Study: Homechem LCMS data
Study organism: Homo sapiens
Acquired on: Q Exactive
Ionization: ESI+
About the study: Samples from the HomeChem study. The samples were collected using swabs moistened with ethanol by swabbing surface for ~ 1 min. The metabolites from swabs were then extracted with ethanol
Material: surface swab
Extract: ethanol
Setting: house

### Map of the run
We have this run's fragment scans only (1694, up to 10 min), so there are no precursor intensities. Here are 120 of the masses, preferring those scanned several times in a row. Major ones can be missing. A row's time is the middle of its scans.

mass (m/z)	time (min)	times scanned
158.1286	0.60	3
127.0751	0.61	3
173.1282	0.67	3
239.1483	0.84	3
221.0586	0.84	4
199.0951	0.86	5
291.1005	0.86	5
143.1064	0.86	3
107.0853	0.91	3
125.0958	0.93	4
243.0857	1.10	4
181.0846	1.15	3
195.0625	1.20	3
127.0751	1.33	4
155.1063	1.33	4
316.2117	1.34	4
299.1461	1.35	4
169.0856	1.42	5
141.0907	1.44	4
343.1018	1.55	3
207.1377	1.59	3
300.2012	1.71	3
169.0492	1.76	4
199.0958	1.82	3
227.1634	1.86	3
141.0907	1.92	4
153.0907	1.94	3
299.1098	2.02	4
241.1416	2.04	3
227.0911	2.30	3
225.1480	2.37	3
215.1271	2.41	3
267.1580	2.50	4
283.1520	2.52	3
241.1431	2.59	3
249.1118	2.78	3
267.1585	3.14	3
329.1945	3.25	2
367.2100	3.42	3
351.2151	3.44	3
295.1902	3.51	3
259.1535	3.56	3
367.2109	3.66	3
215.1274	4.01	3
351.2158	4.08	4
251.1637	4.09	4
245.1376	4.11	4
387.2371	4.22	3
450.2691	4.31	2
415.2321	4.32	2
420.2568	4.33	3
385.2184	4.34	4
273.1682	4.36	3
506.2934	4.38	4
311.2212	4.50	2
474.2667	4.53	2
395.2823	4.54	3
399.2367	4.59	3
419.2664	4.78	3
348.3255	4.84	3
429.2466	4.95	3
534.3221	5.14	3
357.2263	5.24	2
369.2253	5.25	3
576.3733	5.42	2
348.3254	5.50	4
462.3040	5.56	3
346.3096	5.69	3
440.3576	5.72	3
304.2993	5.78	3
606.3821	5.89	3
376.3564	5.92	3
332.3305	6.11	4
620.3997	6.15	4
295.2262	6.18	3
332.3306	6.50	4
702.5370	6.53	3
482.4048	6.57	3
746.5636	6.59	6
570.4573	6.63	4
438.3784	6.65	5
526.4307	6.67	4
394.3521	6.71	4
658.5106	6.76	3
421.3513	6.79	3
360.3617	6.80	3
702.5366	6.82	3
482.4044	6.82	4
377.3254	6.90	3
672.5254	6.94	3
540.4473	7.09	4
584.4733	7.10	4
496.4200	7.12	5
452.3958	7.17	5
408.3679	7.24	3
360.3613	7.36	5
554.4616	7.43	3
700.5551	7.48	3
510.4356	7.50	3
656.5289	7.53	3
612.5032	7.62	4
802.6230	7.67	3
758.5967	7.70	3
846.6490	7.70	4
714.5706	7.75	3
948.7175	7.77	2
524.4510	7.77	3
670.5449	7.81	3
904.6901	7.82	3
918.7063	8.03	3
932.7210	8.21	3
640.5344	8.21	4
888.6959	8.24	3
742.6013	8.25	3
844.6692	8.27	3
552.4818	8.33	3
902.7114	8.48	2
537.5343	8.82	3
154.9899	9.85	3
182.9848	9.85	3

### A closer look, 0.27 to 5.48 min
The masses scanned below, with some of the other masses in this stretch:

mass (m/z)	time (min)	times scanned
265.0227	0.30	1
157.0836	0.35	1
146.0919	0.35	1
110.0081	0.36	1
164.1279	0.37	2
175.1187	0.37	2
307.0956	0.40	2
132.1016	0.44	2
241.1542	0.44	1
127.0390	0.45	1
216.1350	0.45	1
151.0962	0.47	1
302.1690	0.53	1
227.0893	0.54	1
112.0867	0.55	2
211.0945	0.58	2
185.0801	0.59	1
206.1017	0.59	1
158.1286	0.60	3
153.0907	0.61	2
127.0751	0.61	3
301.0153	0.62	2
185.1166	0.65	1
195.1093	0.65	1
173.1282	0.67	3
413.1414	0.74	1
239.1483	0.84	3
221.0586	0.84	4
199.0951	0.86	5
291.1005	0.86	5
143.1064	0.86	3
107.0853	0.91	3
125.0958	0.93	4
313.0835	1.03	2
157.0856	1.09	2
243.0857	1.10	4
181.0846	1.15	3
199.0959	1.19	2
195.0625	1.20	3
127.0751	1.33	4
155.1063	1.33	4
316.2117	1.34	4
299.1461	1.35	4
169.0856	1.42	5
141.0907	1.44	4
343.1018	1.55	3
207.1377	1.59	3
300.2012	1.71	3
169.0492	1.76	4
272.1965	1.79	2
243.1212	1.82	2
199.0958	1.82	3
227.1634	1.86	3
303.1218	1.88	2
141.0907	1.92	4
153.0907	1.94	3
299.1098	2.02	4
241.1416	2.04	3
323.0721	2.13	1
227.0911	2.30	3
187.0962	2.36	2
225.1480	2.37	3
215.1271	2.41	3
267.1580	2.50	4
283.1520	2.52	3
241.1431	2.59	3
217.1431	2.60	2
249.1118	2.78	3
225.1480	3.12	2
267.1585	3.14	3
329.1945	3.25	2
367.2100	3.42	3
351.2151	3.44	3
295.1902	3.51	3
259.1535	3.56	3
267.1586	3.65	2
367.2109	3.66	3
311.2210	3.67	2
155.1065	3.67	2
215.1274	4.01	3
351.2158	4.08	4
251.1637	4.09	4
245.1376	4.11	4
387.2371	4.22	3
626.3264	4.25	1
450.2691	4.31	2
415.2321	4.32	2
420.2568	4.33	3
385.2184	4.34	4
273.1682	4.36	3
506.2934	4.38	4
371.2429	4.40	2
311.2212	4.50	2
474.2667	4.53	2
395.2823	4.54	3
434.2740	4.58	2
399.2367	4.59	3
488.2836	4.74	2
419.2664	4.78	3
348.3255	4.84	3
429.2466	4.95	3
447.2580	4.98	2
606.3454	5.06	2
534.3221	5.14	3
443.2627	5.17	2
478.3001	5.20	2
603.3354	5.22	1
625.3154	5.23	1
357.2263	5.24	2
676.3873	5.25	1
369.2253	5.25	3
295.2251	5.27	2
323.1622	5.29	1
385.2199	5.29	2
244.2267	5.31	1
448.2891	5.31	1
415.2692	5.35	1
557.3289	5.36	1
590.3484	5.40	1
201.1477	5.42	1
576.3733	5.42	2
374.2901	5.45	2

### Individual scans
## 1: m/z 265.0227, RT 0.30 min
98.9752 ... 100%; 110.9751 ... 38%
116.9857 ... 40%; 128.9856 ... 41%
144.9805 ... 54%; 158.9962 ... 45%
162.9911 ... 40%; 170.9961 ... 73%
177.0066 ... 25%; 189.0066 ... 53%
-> Reads as calcium adduct ion (CaC7H13O8+). Estimated probability 0.97.

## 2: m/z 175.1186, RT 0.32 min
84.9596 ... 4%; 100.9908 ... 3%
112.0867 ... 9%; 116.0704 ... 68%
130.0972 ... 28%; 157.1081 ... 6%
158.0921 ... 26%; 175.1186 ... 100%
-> [M+H]+ of C6H14N4O2, probably Arginine, NC(N)=NCCCC(N)C(=O)O. Estimated probability 0.81.
Structure candidates for C6H14N4O2 [M+H]+, most likely first: Arginine, NC(N)=NCCCC(N)C(=O)O (0.81); none of these (0.19)
Annotated peaks: 175.1186 C6H15N4O2+ (precursor); 158.0921 C6H12N3O2+; 157.1081 C6H13N4O+; 130.0972 C5H12N3O+; 116.0704 C5H10NO2+ from *CCCC(N)C(=O)O; 112.0867 C5H10N3+

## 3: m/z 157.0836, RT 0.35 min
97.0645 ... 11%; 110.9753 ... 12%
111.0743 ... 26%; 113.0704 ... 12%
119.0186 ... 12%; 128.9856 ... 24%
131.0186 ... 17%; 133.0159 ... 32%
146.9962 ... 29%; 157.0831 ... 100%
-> Low-mass fragments fit 113.0704 C5H9N2O+, 97.0645 C6H9O+.

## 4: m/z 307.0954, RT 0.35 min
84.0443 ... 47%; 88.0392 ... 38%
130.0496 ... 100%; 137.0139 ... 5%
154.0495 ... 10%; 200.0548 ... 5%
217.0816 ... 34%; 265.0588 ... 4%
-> [M+H]+ of C11H18N2O6S; best candidate, uncertain: Glutamyl-S-(C3H5)-Cysteine sulfoxide, CC=C[S+]([O-])CC(NC(=O)CCC(N)C(=O)O)C(=O)O. Estimated probability 0.60. Class: Carboxylic acids and derivatives.
Structure candidates for C11H18N2O6S [M+H]+, most likely first: Glutamyl-S-(C3H5)-Cysteine sulfoxide, CC=C[S+]([O-])CC(NC(=O)CCC(N)C(=O)O)C(=O)O (0.60); none of these (0.40)
Annotated peaks: 217.0816 C8H13N2O5+; 200.0548 C8H10NO5+; 154.0495 C7H8NO3+; 130.0496 C5H8NO3+; 88.0392 C3H6NO2+; 84.0443 C4H6NO+

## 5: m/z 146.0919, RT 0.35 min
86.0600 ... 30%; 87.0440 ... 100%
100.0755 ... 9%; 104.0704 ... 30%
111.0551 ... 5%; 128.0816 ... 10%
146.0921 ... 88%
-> 4-guanidinobutanoic acid, C5H11N3O2, [M+H]+, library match (level 2). SMILES N=C(N)NCCCC(=O)O.
Annotated peaks: 146.0921 C5H12N3O2+ (precursor); 128.0816 C5H10N3O+; 111.0551 C5H7N2O+; 104.0704 C4H10NO2+; 87.0440 C4H7O2+ from *CCCC(=O)O; 86.0600 C4H8NO+

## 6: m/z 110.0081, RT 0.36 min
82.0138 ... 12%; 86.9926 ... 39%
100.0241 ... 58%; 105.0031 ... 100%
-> Reads as magnesium adduct ion (MgC3H4NO2+). Estimated probability 0.96.

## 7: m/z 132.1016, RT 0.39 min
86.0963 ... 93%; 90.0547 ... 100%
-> C6H14NO2+; most likely C6H13NO2 as [M+H]+. No structure assigned. Estimated probability 0.97. Class: Carboxylic acids and derivatives.
Structure candidates for C6H13NO2 [M+H]+, most likely first: 2-(propan-2-ylamino)propanoic acid, CC(C)NC(C)C(=O)O (0.05); Leucine, CC(C)CC(N)C(=O)O (0.05); none of these (0.90)
Annotated peaks: 90.0547 C3H8NO2+; 86.0963 C5H12N+

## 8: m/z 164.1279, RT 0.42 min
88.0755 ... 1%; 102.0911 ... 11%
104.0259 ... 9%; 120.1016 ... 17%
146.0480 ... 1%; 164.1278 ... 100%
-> [M]+ of C7H18NO3; best candidate, uncertain: tris(2-hydroxyethyl)-methylazanium, C[N+](CCO)(CCO)CCO. Estimated probability 0.69.
Structure candidates for C7H18NO3 [M]+, most likely first: tris(2-hydroxyethyl)-methylazanium, C[N+](CCO)(CCO)CCO (0.69); none of these (0.31)
Annotated peaks: 164.1278 C7H18NO3+ (precursor); 120.1016 C5H14NO2+; 102.0911 C5H12NO+; 88.0755 C4H10NO+

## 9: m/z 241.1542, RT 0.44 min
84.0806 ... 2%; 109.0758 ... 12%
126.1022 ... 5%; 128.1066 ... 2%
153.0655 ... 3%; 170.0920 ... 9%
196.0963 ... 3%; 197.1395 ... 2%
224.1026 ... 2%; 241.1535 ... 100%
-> C12H21N2O3+; most likely C12H20N2O3 as [M+H]+. No structure assigned. This scan alone may not settle the call. Estimated probability 0.71.
Annotated peaks: 241.1535 C12H21N2O3+ (precursor); 196.0963 C10H14NO3+; 153.0655 C7H9N2O2+; 128.1066 C7H14NO+; 109.0758 C6H9N2+; 84.0806 C5H10N+

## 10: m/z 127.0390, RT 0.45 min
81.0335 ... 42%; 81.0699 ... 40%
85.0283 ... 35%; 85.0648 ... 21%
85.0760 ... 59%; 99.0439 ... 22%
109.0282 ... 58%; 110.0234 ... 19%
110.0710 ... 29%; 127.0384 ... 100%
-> Ion formula C6H7O3+; adduct and structure open.

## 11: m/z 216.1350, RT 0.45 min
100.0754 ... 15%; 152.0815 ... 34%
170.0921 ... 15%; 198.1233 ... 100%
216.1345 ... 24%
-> Mass differences fit C2H6O to 170.0921. Low-mass fragments fit 170.0921 C7H12N3O2+, 100.0754 C5H10NO+.

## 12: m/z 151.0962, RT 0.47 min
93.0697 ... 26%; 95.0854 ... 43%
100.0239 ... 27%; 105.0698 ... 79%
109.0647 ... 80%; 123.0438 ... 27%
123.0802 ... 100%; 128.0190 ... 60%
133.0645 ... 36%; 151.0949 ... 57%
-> Tentative composition C6H15O4+. Much of the strong signal is not assigned to this ion.

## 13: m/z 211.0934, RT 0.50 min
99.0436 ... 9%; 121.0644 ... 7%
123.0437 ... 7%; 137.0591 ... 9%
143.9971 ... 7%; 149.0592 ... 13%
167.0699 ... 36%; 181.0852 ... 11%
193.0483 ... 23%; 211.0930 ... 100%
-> Ion formula C9H16NaO4+; adduct and structure open. This scan alone may not settle the call.

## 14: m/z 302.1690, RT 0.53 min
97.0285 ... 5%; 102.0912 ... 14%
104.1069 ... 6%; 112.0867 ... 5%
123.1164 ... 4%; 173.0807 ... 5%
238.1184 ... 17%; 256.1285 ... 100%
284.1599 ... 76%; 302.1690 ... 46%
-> Low-mass fragments fit 104.1069 C5H14NO+, 102.0912 C5H12NO+.

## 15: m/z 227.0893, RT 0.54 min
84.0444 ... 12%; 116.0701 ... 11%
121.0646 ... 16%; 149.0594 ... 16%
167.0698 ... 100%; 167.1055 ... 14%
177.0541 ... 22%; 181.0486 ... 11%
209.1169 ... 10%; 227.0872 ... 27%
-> Tentative composition C9H16NaO5+. Estimated probability 0.56.
Annotated peaks: 227.0872 C9H16NaO5+ (precursor); 167.0698 C9H11O3+; 149.0594 C9H9O2+; 121.0646 C8H9O+

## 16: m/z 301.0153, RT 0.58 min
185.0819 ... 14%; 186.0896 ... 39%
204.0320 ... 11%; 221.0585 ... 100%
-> Ranked ion formulas (unconfirmed): C10H10ClN4O3S+ 0.42. Mass differences fit SO3 to 221.0585.

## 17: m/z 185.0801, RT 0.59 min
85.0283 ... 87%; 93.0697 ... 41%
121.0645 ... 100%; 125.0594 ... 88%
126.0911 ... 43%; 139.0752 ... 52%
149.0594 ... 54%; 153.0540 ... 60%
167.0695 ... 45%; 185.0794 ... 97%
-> Tentative composition C9H13O4+. Estimated probability 0.73.
Annotated peaks: 185.0794 C9H13O4+ (precursor); 167.0695 C9H11O3+; 153.0540 C8H9O3+; 149.0594 C9H9O2+; 139.0752 C8H11O2+; 125.0594 C7H9O2+; 121.0645 C8H9O+; 93.0697 C7H9+; 85.0283 C4H5O2+

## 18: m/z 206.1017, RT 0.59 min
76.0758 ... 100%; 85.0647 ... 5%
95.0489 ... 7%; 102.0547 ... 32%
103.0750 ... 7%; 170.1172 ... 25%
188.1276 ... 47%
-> C8H16NO5+; most likely C8H15NO5 as [M+H]+. No structure assigned. Estimated probability 0.77.
Annotated peaks: 103.0750 C5H11O2+; 102.0547 C4H8NO2+; 95.0489 C6H7O+; 85.0647 C5H9O+; 76.0758 C3H10NO+

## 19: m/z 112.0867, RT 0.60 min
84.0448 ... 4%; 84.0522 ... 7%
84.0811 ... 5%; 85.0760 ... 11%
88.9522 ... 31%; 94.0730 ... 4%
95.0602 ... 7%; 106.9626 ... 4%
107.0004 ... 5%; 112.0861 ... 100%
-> C5H10N3+; most likely C5H9N3 as [M+H]+. No structure assigned.

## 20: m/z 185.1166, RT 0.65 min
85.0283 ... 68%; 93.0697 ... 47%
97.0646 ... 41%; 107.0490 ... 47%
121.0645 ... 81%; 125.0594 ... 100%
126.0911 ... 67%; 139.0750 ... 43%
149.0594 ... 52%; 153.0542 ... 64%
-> C10H17O3+; most likely C10H16O3 as [M+H]+. No structure assigned. Estimated probability 0.80.
Annotated peaks: 139.0750 C8H11O2+; 125.0594 C7H9O2+; 121.0645 C8H9O+; 107.0490 C7H7O+; 97.0646 C6H9O+; 93.0697 C7H9+; 85.0283 C4H5O2+

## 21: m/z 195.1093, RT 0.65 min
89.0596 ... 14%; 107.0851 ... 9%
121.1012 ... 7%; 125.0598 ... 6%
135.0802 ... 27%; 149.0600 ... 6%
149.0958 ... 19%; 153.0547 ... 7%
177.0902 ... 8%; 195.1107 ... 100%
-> Tentative composition C8H16N2NaO2+. Another ion of the same compound would help confirm this.

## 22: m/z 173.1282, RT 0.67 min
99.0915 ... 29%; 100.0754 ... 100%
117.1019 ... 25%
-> [M+H]+ of C8H16N2O2; best candidate, uncertain: N-[2-(propanoylamino)ethyl]propanamide, CCC(=O)NCCNC(=O)CC. Estimated probability 0.53. Class: Carboxylic acids and derivatives.
Structure candidates for C8H16N2O2 [M+H]+, most likely first: N-[2-(propanoylamino)ethyl]propanamide, CCC(=O)NCCNC(=O)CC (0.53); none of these (0.47)
Annotated peaks: 117.1019 C5H13N2O+; 100.0754 C5H10NO+; 99.0915 C5H11N2+

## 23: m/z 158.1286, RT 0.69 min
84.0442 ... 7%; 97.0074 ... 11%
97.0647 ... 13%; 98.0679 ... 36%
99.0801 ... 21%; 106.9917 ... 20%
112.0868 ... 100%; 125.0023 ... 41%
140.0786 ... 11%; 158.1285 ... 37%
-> Tentative composition C7H16N3O+. Estimated probability 0.75.
Annotated peaks: 158.1285 C7H16N3O+ (precursor); 112.0868 C5H10N3+; 99.0801 C6H11O+; 97.0647 C6H9O+; 84.0442 C4H6NO+

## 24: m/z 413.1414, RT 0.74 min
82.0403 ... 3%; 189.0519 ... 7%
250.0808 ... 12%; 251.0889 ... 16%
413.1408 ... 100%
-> [M+Na]+ of C17H26O10; a weak lead is COc1cc(CC(O)CO)cc(OC)c1OC1OC(CO)C(O)C(O)C1O or something close to it. Estimated probability 0.62.
Annotated peaks: 413.1408 C17H26NaO10+ (precursor); 251.0889 C11H16NaO5+; 250.0808 C11H15NaO5+•; 189.0519 C9H10NaO3+

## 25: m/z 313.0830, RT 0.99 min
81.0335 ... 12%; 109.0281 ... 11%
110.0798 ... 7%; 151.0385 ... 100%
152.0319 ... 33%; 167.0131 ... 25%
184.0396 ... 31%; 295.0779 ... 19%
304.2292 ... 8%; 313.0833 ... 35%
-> [M+Na]+ of C11H18N2O5S; a weak lead is Glutamyl-S-allylcysteine, C=CCSCC(NC(=O)CCC(N)C(=O)O)C(=O)O or something close to it. Another ion of the same compound would help confirm this. Estimated probability 0.57.
Annotated peaks: 313.0833 C11H18N2NaO5S+ (precursor); 184.0396 C6H11NNaO2S+; 152.0319 C5H7NNaO3+; 151.0385 C8H7O3+; 109.0281 C6H5O2+; 81.0335 C5H5O+

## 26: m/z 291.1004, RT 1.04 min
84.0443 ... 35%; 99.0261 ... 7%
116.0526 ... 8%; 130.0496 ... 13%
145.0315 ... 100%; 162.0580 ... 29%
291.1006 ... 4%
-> [M+H]+ of C11H18N2O5S; best candidate, uncertain: CC=CSCC(NC(=O)CCC(N)C(=O)O)C(=O)O. Estimated probability 0.66.
Structure candidates for C11H18N2O5S [M+H]+, most likely first: CC=CSCC(NC(=O)CCC(N)C(=O)O)C(=O)O (0.66); none of these (0.34)
Annotated peaks: 291.1006 C11H19N2O5S+ (precursor); 162.0580 C6H12NO2S+; 145.0315 C6H9O2S+; 130.0496 C5H8NO3+; 116.0526 C5H10NS+; 99.0261 C5H7S+; 84.0443 C4H6NO+

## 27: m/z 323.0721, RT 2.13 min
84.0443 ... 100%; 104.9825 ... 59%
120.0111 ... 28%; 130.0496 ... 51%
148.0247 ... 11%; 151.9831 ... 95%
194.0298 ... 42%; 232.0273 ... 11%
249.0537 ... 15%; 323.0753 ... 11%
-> [M+H]+ of C11H18N2O5S2, probably gamma-glutamyl-S-allylmercaptocysteine, C=CCSSCC(NC(=O)CCC(N)C(=O)O)C(=O)O. Estimated probability 0.72. Class: Carboxylic acids and derivatives.
Structure candidates for C11H18N2O5S2 [M+H]+, most likely first: gamma-glutamyl-S-allylmercaptocysteine, C=CCSSCC(NC(=O)CCC(N)C(=O)O)C(=O)O (0.72); none of these (0.28)
Annotated peaks: 323.0753 C11H19N2O5S2+ (precursor); 249.0537 C8H13N2O5S+ from *SCC(NC(=O)CCC(N)C(=O)O)C(=O)O; 232.0273 C8H10NO5S+; 194.0298 C6H12NO2S2+ from *NC(CSSCC=C)C(=O)O; 151.9831 C3H6NO2S2+; 130.0496 C5H8NO3+ from *C(=O)CCC(N)C(=O)O; 120.0111 C3H6NO2S+; 84.0443 C4H6NO+

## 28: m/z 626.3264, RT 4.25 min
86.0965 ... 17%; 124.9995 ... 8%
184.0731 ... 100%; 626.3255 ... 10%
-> Ranked ion formulas (unconfirmed): C33H49NNaO9+ 0.12. Low-mass fragments fit 86.0965 C5H12N+.

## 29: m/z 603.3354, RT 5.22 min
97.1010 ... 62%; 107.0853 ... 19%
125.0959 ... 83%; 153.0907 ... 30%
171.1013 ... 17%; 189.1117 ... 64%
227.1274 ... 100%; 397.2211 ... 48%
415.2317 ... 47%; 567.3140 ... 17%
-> Tentative composition C30H51O12+.
Annotated peaks: 567.3140 C30H47O10+; 415.2317 C21H35O8+; 397.2211 C21H33O7+; 227.1274 C12H19O4+; 189.1117 C9H17O4+; 171.1013 C9H15O3+; 153.0907 C9H13O2+; 107.0853 C8H11+; 97.1010 C7H13+

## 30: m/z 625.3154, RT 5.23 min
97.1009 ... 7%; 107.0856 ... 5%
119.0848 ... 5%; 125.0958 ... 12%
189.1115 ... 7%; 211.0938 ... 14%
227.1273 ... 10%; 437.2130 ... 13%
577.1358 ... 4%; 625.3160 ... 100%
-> Tentative composition C30H50NaO12+.
Annotated peaks: 625.3160 C30H50NaO12+ (precursor); 437.2130 C21H34NaO8+; 227.1273 C12H19O4+; 211.0938 C9H16NaO4+; 189.1115 C9H17O4+; 119.0848 C9H11+; 107.0856 C8H11+; 97.1009 C7H13+

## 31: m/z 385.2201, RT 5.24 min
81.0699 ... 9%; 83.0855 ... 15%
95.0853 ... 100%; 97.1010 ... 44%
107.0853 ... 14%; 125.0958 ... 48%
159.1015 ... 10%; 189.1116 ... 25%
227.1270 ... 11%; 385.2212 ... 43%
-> Ranked ion formulas (unconfirmed): C20H33O7+ 0.43. Low-mass fragments fit 159.1015 C8H15O3+, 107.0853 C8H11+, 97.1010 C7H13+, 95.0853 C7H11+, 83.0855 C6H11+, 81.0699 C6H9+.

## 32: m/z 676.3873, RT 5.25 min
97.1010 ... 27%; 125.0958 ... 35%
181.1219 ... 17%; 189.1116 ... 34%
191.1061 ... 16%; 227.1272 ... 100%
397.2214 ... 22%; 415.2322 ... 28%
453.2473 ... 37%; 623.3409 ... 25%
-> Ranked ion formulas (unconfirmed): C33H58NO13+ 0.22. Low-mass fragments fit 97.1010 C7H13+.

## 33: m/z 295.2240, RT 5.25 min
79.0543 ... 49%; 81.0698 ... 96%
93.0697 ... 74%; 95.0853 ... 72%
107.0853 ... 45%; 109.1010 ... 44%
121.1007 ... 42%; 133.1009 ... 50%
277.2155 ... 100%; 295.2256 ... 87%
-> Tentative composition C18H31O3+. Estimated probability 0.80.
Annotated peaks: 295.2256 C18H31O3+ (precursor); 277.2155 C18H29O2+; 133.1009 C10H13+; 121.1007 C9H13+; 109.1010 C8H13+; 107.0853 C8H11+; 95.0853 C7H11+; 93.0697 C7H9+; 81.0698 C6H9+; 79.0543 C6H7+

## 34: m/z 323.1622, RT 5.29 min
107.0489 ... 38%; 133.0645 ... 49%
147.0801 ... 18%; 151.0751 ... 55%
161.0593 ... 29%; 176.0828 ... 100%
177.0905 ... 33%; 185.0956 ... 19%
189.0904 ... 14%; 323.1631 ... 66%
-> Ranked ion formulas (unconfirmed): C21H23O3+ 0.50. Low-mass fragments fit 107.0489 C7H7O+.

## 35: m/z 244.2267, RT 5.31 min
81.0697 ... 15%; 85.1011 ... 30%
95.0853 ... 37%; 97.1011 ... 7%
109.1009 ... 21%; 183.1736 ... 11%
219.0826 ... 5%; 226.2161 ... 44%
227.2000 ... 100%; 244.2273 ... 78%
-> [M+H]+ of C14H29NO2; a weak lead is N-lauroylethanolamine, CCCCCCCCCCCC(=O)NCCO or something close to it. Estimated probability 0.51.
Annotated peaks: 244.2273 C14H30NO2+ (precursor); 227.2000 C14H27O2+; 226.2161 C14H28NO+; 183.1736 C12H23O+; 109.1009 C8H13+; 97.1011 C7H13+; 95.0853 C7H11+; 85.1011 C6H13+; 81.0697 C6H9+

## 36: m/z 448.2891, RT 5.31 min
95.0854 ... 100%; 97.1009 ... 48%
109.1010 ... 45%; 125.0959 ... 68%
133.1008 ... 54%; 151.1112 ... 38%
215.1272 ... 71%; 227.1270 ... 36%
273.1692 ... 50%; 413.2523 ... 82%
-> Tentative composition C22H42NO8+. Estimated probability 0.62.
Annotated peaks: 413.2523 C22H37O7+; 273.1692 C14H25O5+; 227.1270 C12H19O4+; 215.1272 C11H19O4+; 151.1112 C10H15O+; 133.1008 C10H13+; 109.1010 C8H13+; 97.1009 C7H13+; 95.0854 C7H11+

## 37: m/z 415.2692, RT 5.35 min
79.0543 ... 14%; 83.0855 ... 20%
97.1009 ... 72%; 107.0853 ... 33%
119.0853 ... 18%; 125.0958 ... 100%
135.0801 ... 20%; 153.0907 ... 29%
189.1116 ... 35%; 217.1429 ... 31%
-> Tentative composition C22H39O7+. Another ion of the same compound would help confirm this. Estimated probability 0.58.
Annotated peaks: 217.1429 C11H21O4+; 189.1116 C9H17O4+; 153.0907 C9H13O2+; 135.0801 C9H11O+; 119.0853 C9H11+; 107.0853 C8H11+; 97.1009 C7H13+; 83.0855 C6H11+; 79.0543 C6H7+

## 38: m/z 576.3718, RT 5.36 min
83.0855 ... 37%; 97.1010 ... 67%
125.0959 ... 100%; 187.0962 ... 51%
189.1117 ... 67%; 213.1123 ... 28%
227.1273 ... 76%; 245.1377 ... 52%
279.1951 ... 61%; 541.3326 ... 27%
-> Tentative composition C29H54NO10+. This scan alone may not settle the call. Estimated probability 0.74.
Annotated peaks: 279.1951 C17H27O3+; 245.1377 C12H21O5+; 227.1273 C12H19O4+; 213.1123 C11H17O4+; 189.1117 C9H17O4+; 187.0962 C9H15O4+; 97.1010 C7H13+; 83.0855 C6H11+

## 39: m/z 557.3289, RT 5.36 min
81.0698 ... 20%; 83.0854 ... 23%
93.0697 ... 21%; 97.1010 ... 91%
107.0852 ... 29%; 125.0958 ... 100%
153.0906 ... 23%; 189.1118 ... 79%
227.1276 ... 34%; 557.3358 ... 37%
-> Ranked ion formulas (unconfirmed): C29H49O10+ 0.53. If C29H49O10+: fragment formulas: 227.1276 C12H19O4+, 189.1118 C9H17O4+, 153.0906 C9H13O2+, 107.0852 C8H11+, 97.1010 C7H13+, 93.0697 C7H9+, 83.0854 C6H11+, 81.0698 C6H9+.

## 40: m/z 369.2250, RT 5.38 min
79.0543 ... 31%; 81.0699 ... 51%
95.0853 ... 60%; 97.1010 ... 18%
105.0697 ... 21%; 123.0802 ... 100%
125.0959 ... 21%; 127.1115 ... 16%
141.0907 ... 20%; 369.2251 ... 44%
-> Tentative composition C20H33O6+. Another ion of the same compound would help confirm this. Estimated probability 0.85.
Annotated peaks: 369.2251 C20H33O6+ (precursor); 141.0907 C8H13O2+; 127.1115 C8H15O+; 123.0802 C8H11O+; 105.0697 C8H9+; 97.1010 C7H13+; 95.0853 C7H11+; 81.0699 C6H9+; 79.0543 C6H7+

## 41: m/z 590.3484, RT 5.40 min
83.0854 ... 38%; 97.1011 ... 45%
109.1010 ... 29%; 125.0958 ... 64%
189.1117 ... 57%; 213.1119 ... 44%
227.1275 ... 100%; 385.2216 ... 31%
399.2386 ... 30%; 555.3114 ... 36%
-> Mass differences fit H2O + NH3 to 555.3114. Low-mass fragments fit 109.1010 C8H13+, 97.1011 C7H13+, 83.0854 C6H11+.

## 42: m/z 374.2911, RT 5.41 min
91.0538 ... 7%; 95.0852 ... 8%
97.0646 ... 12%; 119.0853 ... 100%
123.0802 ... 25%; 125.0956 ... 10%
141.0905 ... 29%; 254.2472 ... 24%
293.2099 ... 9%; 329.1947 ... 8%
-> Low-mass fragments fit 141.0905 C8H13O2+, 123.0802 C8H11O+, 119.0853 C9H11+, 97.0646 C6H9O+, 95.0852 C7H11+, 91.0538 C7H7+.

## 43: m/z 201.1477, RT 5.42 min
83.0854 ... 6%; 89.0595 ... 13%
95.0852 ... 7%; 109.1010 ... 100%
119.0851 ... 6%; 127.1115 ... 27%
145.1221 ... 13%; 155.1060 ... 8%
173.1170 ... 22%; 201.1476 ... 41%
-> C11H21O3+; most likely C11H20O3 as [M+H]+. No structure assigned. Estimated probability 0.86.
Annotated peaks: 201.1476 C11H21O3+ (precursor); 173.1170 C9H17O3+; 155.1060 C9H15O2+; 145.1221 C8H17O2+; 127.1115 C8H15O+; 119.0851 C9H11+; 109.1010 C8H13+; 95.0852 C7H11+; 83.0854 C6H11+

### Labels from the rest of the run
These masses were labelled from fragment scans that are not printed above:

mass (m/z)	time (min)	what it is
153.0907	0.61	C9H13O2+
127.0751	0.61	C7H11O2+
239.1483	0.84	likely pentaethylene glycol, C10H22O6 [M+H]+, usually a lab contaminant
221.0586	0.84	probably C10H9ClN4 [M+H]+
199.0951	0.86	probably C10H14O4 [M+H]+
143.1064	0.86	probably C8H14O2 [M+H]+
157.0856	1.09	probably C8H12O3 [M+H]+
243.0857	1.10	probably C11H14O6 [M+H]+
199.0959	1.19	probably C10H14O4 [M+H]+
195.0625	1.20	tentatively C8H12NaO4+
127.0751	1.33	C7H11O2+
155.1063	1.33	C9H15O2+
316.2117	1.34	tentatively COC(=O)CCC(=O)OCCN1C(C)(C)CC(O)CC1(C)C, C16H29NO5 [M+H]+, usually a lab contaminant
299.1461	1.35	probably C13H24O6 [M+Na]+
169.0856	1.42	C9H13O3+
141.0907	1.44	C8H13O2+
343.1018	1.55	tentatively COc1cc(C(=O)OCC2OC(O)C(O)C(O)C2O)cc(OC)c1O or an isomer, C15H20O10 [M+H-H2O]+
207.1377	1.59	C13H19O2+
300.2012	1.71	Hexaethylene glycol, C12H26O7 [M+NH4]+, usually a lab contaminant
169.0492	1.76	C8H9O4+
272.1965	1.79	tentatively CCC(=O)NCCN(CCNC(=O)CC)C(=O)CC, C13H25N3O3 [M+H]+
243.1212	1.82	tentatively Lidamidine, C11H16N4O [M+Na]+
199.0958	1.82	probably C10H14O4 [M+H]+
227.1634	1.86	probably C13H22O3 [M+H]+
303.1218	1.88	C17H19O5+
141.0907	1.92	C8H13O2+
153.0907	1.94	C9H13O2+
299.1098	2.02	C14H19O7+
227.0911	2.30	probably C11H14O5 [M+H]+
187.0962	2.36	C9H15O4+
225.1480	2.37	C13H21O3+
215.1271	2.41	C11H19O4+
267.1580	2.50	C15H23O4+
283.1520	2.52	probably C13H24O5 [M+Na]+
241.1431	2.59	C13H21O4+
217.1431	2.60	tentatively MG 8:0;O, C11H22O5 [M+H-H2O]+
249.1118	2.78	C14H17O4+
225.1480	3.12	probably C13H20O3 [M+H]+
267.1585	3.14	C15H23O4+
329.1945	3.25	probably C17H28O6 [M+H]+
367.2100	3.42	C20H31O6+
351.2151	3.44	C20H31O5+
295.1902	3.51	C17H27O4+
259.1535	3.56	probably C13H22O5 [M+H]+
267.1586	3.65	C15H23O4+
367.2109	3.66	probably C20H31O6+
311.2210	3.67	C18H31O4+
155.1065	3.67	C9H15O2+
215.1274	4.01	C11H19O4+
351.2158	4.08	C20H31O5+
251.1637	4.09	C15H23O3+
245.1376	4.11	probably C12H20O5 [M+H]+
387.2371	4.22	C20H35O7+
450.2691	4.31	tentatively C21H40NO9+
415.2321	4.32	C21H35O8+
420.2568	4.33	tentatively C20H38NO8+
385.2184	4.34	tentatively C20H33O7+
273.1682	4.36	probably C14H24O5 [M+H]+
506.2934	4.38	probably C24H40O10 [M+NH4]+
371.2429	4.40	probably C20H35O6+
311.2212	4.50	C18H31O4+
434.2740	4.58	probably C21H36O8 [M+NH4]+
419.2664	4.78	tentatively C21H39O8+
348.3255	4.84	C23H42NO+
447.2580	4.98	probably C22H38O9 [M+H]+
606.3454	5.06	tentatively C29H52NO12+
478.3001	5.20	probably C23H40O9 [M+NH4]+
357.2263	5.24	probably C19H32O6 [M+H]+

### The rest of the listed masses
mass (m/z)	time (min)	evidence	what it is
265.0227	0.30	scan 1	probably a calcium adduct ion
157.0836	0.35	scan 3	unlabelled
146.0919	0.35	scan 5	putatively 4-guanidinobutanoic acid, C5H11N3O2 [M+H]+
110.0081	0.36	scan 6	probably a magnesium adduct ion
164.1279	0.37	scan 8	tentatively tris(2-hydroxyethyl)-methylazanium, C7H18NO3 [M]+, usually a lab contaminant
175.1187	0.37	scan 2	likely Arginine, C6H14N4O2 [M+H]+
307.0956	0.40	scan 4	tentatively Glutamyl-S-(C3H5)-Cysteine sulfoxide, C11H18N2O6S [M+H]+
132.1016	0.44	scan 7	probably C6H13NO2 [M+H]+
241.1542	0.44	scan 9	probably C12H20N2O3 [M+H]+
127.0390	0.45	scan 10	probably C6H7O3+
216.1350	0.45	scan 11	unlabelled
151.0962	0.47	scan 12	tentatively C6H15O4+ (the spectrum may be mixed)
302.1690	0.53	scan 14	unlabelled
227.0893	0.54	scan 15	tentatively C9H16NaO5+
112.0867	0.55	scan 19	probably C5H9N3 [M+H]+
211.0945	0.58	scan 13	probably C9H16NaO4+
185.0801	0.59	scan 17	tentatively C9H13O4+
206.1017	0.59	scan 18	probably C8H15NO5 [M+H]+
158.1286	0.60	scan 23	tentatively C7H16N3O+
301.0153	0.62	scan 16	unlabelled
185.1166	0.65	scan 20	probably C10H16O3 [M+H]+
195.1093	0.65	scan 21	tentatively C8H16N2NaO2+
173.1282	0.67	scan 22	tentatively N-[2-(propanoylamino)ethyl]propanamide, C8H16N2O2 [M+H]+, usually a lab contaminant
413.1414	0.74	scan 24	tentatively COc1cc(CC(O)CO)cc(OC)c1OC1OC(CO)C(O)C(O)C1O or an isomer, C17H26O10 [M+Na]+
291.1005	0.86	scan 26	tentatively CC=CSCC(NC(=O)CCC(N)C(=O)O)C(=O)O, C11H18N2O5S [M+H]+
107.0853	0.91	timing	probably [M+H-2H2O]+ of the molecule that gives 143.1064 (C8H14O2)
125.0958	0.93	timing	probably [M+H-H2O]+ of the molecule that gives 143.1064 (C8H14O2)
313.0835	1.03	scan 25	tentatively Glutamyl-S-allylcysteine or an isomer, C11H18N2O5S [M+Na]+
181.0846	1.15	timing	probably [M+H-H2O]+ of the molecule that gives 199.0959 (C10H14O4)
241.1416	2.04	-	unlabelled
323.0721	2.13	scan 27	likely gamma-glutamyl-S-allylmercaptocysteine, C11H18N2O5S2 [M+H]+
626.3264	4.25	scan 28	unlabelled
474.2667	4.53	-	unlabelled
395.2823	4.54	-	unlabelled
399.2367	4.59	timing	probably [M+H-H2O]+ of the molecule that gives 434.2740 (C21H36O8)
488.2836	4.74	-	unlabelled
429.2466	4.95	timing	probably [M+H-H2O]+ of the molecule that gives 447.2580 (C22H38O9)
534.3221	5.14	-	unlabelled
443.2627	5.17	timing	probably [M+H-H2O]+ of the molecule that gives 478.3001 (C23H40O9)
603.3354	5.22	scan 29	tentatively C30H51O12+
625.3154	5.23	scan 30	tentatively C30H50NaO12+
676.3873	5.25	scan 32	unlabelled
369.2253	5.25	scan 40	tentatively C20H33O6+
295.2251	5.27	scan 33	tentatively C18H31O3+
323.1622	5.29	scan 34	unlabelled
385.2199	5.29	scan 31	unlabelled
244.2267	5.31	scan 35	tentatively N-lauroylethanolamine or an isomer, C14H29NO2 [M+H]+
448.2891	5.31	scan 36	tentatively C22H42NO8+
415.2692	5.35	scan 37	tentatively C22H39O7+
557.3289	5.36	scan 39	unlabelled
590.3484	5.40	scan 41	unlabelled
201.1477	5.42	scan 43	probably C11H20O3 [M+H]+
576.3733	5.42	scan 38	tentatively C29H54NO10+
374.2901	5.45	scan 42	unlabelled

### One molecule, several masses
- At 0.86 min, 3 masses probably come from one molecule, C8H14O2: 143.1064 [M+H]+, 125.0958 [M+H-H2O]+ and 107.0853 [M+H-2H2O]+.
- At 1.19 min, 2 masses probably come from one molecule, C10H14O4: 199.0959 [M+H]+ and 181.0846 [M+H-H2O]+.
- At 4.58 min, 2 masses probably come from one molecule, C21H36O8: 434.2740 [M+NH4]+ and 399.2367 [M+H-H2O]+.
- At 4.98 min, 2 masses probably come from one molecule, C22H38O9: 447.2580 [M+H]+ and 429.2466 [M+H-H2O]+.
- At 5.20 min, 2 masses probably come from one molecule, C23H40O9: 478.3001 [M+NH4]+ and 443.2627 [M+H-H2O]+.